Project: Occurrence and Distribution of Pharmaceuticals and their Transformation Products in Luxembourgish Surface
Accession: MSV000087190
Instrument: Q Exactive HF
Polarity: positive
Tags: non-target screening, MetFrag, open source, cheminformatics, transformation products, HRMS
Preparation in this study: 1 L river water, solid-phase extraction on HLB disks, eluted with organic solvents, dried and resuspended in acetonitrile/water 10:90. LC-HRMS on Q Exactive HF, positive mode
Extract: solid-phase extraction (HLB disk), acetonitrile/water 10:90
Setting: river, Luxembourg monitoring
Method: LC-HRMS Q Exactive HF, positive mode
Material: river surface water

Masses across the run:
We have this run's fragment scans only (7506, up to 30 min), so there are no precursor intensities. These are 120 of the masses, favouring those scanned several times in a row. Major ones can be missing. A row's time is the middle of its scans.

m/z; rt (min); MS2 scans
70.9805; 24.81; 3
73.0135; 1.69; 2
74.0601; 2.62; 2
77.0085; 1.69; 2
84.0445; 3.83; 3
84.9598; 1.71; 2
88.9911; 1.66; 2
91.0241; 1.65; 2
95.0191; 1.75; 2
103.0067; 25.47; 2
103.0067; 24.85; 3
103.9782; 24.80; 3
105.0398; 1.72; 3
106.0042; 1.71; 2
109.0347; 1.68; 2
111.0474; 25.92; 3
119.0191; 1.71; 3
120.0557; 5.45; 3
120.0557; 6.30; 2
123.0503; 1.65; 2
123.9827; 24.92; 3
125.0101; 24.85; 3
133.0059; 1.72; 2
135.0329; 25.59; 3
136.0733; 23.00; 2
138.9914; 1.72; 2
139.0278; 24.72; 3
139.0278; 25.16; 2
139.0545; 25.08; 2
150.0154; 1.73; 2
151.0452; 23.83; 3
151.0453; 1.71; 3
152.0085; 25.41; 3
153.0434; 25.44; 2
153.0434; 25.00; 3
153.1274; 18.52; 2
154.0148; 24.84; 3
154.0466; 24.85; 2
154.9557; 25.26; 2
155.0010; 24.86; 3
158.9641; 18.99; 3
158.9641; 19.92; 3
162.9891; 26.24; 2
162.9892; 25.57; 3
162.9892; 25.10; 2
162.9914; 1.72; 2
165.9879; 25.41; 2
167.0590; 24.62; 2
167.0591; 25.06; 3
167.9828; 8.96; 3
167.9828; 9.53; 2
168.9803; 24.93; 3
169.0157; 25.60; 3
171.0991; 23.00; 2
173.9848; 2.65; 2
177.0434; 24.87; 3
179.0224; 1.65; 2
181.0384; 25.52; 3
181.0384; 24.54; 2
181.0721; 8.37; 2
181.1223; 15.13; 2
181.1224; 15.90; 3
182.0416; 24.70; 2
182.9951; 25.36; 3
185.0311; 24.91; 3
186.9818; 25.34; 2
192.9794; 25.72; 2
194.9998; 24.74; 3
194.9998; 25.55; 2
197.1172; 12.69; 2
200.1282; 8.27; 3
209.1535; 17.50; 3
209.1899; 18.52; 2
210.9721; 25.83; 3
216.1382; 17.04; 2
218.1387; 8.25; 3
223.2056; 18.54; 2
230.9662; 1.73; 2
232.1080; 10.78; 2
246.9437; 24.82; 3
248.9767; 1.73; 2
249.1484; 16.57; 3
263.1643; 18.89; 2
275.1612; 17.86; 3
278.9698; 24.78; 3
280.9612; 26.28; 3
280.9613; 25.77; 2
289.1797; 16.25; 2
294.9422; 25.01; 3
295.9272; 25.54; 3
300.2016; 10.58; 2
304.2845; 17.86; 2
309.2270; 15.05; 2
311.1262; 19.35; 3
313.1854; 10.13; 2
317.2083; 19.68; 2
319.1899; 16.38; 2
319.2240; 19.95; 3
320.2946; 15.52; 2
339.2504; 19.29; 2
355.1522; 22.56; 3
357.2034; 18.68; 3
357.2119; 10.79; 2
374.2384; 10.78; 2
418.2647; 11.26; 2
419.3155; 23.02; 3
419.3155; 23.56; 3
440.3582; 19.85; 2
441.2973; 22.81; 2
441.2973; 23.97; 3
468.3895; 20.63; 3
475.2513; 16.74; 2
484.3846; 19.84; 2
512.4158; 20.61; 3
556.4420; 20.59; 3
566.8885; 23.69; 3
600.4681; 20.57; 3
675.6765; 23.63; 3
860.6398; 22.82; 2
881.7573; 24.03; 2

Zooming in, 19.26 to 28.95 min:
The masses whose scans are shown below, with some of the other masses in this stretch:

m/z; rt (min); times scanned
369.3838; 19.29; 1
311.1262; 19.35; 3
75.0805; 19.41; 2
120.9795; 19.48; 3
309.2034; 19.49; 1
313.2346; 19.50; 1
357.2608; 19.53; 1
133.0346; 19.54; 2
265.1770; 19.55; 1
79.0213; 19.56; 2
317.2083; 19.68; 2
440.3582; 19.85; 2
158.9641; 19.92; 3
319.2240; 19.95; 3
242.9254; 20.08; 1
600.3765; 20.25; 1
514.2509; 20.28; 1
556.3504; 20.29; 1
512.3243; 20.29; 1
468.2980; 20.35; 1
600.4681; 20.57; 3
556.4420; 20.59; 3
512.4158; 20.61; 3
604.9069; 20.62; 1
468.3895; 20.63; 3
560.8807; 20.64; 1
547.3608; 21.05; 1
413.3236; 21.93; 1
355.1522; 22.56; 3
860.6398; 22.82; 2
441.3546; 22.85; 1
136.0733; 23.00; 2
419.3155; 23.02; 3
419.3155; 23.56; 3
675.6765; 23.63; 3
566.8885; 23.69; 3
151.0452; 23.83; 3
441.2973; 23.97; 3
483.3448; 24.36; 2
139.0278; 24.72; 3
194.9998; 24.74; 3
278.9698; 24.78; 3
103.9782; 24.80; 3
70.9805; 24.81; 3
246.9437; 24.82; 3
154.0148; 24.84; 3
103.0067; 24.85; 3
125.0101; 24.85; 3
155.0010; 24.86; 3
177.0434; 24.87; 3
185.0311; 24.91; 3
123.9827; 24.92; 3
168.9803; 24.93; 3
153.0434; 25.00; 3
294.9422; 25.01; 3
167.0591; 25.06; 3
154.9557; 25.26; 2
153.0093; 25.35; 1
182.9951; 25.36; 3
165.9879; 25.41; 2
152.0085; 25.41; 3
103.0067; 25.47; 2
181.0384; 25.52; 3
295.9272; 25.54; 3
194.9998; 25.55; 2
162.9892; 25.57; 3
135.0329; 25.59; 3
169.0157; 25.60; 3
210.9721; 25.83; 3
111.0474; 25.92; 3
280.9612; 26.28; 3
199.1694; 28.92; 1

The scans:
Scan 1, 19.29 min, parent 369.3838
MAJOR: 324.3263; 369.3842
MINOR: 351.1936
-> Likely Stearamidopropyl dimethylamine, CCCCCCCCCCCCCCCCCC(=O)NCCCN(C)C or a close isomer (C23H48N2O, [M+H]+). Estimated probability 0.81. Class: Fatty Acyls.
Peak formulas, by exact mass:
- 369.3842 C23H49N2O+ precursor
- 324.3263 C21H42NO+ (C2H7N lost)

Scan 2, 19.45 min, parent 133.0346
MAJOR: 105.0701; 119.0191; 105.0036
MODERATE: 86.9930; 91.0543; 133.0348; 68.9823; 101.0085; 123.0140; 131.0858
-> Probably not a sample metabolite as such: magnesium adduct ion, MgC3H9O4+. Estimated probability 0.83.

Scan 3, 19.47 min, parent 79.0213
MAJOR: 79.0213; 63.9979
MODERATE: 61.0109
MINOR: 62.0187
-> Best structure, with high confidence: Dimethyl sulfoxide, C[S+](C)[O-] (C2H6OS, [M+H]+). Estimated probability 0.90.
Chance of each structure for C2H6OS [M+H]+:
- Dimethyl sulfoxide, C[S+](C)[O-], p=90%
- other, p=10%
Peak formulas, by exact mass:
- 79.0213 C2H7OS+ precursor
- 61.0109 C2H5S+ (H2O lost)

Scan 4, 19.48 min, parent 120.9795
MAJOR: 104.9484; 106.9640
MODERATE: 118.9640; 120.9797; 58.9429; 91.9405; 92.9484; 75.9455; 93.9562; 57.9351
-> Likely inorganic or metal-containing ion. Estimated probability 0.80.

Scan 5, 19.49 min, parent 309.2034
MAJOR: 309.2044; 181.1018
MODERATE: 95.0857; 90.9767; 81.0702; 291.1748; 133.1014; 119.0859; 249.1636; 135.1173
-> Tentative composition C16H30NaO4+. A better scan would help confirm this.

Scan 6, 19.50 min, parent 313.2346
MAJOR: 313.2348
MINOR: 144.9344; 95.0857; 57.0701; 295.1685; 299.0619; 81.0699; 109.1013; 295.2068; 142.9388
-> Ion formula C16H34NaO4+; adduct and structure open. Another ion of the same compound would help confirm this.

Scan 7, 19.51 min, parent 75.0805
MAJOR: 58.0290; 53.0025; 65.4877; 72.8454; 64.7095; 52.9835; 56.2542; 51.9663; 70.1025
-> Tentative composition C4H11O+.

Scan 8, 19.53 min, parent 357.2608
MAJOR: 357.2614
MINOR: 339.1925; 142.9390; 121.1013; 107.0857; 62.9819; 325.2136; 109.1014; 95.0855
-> Tentative composition C18H38NaO5+. Another ion of the same compound would help confirm this.

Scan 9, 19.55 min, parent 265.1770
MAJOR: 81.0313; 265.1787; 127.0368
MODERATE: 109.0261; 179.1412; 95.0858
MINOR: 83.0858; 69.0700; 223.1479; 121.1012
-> Small ions: 95.0858 C7H11+, 83.0858 C6H11+, 69.0700 C5H9+.

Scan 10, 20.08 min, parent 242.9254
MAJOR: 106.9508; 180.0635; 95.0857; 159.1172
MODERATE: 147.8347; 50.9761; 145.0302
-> No confident match or formula.

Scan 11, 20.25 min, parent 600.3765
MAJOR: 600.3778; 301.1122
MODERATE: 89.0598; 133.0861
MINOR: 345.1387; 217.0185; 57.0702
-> Small ions: 133.0861 C6H13O3+, 89.0598 C4H9O2+, 57.0702 C4H9+.

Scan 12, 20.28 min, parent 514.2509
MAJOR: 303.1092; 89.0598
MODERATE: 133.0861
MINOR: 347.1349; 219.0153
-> Small ions: 133.0861 C6H13O3+, 89.0598 C4H9O2+.

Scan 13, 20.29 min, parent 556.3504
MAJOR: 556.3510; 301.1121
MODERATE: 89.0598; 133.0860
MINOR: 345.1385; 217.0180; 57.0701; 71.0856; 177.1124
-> Small ions: 133.0860 C6H13O3+, 89.0598 C4H9O2+.

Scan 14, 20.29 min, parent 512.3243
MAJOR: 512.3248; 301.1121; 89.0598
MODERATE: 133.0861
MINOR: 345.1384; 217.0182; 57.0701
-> Small ions: 133.0861 C6H13O3+, 89.0598 C4H9O2+, 57.0701 C4H9+.

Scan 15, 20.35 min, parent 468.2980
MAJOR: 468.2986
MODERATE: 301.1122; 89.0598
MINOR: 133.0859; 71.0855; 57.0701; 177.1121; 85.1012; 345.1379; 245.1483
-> Small ions: 89.0598 C4H9O2+, 85.1012 C6H13+, 71.0855 C5H11+, 57.0701 C4H9+.

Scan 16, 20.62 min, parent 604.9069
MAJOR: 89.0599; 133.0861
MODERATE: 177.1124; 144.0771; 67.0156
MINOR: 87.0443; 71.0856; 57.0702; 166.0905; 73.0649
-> Small ions: 144.0771 C5H10N3O2+, 133.0861 C6H13O3+, 89.0599 C4H9O2+, 87.0443 C4H7O2+, 73.0649 C4H9O+, 71.0856 C5H11+, 57.0702 C4H9+.

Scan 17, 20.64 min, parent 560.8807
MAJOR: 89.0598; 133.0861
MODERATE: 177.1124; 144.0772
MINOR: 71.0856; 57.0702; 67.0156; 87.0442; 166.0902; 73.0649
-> Small ions: 133.0861 C6H13O3+, 89.0598 C4H9O2+, 87.0442 C4H7O2+, 71.0856 C5H11+, 57.0702 C4H9+.

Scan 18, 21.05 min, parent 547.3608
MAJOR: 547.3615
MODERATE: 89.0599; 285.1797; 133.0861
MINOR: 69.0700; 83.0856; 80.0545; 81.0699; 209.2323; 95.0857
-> Tentatively CCCCCCCCCCCCCOCCOCCOCCOCCOCCOCCOCCO or a related isomer (C27H56O8, [M+K]+). Estimated probability 0.63. Class: Organooxygen compounds. Another ion of the same compound would help confirm this.
Peak formulas, by exact mass:
- 547.3615 C27H56KO8+ precursor
- 95.0857 C7H11+
- 83.0856 C6H11+
- 81.0699 C6H9+
- 69.0700 C5H9+

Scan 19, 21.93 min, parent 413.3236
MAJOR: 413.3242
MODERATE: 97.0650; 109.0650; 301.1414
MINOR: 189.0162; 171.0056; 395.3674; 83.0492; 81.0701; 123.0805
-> Tentative composition C22H46NaO5+. Another ion of the same compound would help confirm this. Estimated probability 0.73.
Peak formulas, by exact mass:
- 413.3242 C22H46NaO5+ precursor
- 123.0805 C8H11O+
- 109.0650 C7H9O+
- 97.0650 C6H9O+
- 83.0492 C5H7O+
- 81.0701 C6H9+

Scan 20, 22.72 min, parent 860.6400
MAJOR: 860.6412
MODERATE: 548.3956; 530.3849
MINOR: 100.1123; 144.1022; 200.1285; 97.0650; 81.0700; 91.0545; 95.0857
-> Small ions: 144.1022 C7H14NO2+, 100.1123 C6H14N+, 97.0650 C6H9O+, 95.0857 C7H11+, 91.0545 C7H7+, 81.0700 C6H9+.

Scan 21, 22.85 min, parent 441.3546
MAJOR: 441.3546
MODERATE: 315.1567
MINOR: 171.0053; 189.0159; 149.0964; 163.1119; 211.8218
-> Small ions: 163.1119 C11H15O+, 149.0964 C10H13O+.

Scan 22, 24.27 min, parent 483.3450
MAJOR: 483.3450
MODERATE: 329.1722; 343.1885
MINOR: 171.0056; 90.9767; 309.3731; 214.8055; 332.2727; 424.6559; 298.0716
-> Ion C29H48NaO4+, likely [M+Na]+ of C29H48O4; structure open. Another ion of the same compound would help confirm this. Estimated probability 0.75.
Peak formulas, by exact mass:
- 483.3450 C29H48NaO4+ precursor
- 343.1885 C19H28NaO4+ (C10H20 lost)
- 332.2727 C22H36O2+•
- 329.1722 C18H26NaO4+ (C11H22 lost)

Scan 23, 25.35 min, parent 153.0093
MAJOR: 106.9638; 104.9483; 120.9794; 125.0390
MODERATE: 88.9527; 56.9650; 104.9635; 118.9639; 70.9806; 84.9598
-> Likely inorganic or metal-containing ion. Estimated probability 0.65.

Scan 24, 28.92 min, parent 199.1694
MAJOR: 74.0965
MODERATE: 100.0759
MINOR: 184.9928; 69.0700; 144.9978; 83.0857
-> Tentative composition C12H23O2+. This spectrum alone may not be enough to confirm it. Much of the strong signal is not assigned to this ion.

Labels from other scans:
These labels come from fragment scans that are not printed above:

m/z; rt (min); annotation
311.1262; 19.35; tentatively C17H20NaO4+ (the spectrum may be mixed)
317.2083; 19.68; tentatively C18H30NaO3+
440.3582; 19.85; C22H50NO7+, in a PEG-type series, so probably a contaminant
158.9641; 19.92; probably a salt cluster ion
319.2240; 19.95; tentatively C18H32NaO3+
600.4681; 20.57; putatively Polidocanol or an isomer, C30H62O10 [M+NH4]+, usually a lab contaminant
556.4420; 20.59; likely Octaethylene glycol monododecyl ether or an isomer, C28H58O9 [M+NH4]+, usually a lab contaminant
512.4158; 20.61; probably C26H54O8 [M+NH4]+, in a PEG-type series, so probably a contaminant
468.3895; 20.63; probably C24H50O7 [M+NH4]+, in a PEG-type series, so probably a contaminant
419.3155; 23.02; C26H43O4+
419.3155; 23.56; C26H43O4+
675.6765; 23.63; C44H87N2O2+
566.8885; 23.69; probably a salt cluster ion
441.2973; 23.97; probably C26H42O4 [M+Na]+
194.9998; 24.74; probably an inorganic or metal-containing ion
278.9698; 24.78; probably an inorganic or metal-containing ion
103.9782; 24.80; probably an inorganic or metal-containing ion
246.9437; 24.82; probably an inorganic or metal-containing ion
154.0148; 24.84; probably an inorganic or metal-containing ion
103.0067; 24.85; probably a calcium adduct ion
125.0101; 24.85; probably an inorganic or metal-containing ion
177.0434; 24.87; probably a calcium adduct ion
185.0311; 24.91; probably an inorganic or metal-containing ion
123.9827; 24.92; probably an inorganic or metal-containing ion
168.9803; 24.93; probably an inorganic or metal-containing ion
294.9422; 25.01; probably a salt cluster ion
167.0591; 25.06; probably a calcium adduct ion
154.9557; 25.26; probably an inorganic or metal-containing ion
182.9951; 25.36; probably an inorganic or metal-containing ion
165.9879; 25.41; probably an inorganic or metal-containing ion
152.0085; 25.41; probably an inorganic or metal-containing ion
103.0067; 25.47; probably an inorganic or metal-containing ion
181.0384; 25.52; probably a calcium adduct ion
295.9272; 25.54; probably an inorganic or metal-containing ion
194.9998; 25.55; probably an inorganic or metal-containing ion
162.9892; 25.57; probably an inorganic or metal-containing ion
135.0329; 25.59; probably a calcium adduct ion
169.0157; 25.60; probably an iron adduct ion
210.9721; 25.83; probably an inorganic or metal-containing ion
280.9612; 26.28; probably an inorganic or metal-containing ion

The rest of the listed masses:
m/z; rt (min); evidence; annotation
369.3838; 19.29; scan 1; likely Stearamidopropyl dimethylamine or an isomer, C23H48N2O [M+H]+, usually a lab contaminant
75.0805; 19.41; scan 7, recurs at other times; tentatively C4H11O+ (perhaps background, or a peak's tail)
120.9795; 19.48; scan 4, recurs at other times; probably an inorganic or metal-containing ion (perhaps background, or a peak's tail)
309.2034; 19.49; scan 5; tentatively C16H30NaO4+
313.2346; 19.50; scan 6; probably C16H34NaO4+
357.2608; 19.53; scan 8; tentatively C18H38NaO5+
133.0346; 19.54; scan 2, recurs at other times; probably a magnesium adduct ion (perhaps background, or a peak's tail)
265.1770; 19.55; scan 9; no label
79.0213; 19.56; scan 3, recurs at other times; Dimethyl sulfoxide, C2H6OS [M+H]+, usually a lab contaminant (perhaps background, or a peak's tail)
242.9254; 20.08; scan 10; no label
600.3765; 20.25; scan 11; no label
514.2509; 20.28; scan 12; no label
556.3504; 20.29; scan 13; no label
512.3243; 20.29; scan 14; no label
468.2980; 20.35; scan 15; no label
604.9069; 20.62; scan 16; no label
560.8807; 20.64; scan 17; no label
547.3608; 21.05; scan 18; tentatively CCCCCCCCCCCCCOCCOCCOCCOCCOCCOCCOCCO or an isomer, C27H56O8 [M+K]+, usually a lab contaminant
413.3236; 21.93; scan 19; tentatively C22H46NaO5+
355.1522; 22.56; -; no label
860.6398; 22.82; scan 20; no label
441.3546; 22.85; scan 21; no label
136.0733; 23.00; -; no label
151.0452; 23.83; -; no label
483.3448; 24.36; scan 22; probably C29H48O4 [M+Na]+
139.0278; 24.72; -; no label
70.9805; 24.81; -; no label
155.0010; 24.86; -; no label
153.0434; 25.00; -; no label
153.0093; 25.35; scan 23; probably an inorganic or metal-containing ion
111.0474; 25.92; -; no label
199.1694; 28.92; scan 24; tentatively C12H23O2+ (the spectrum may be mixed)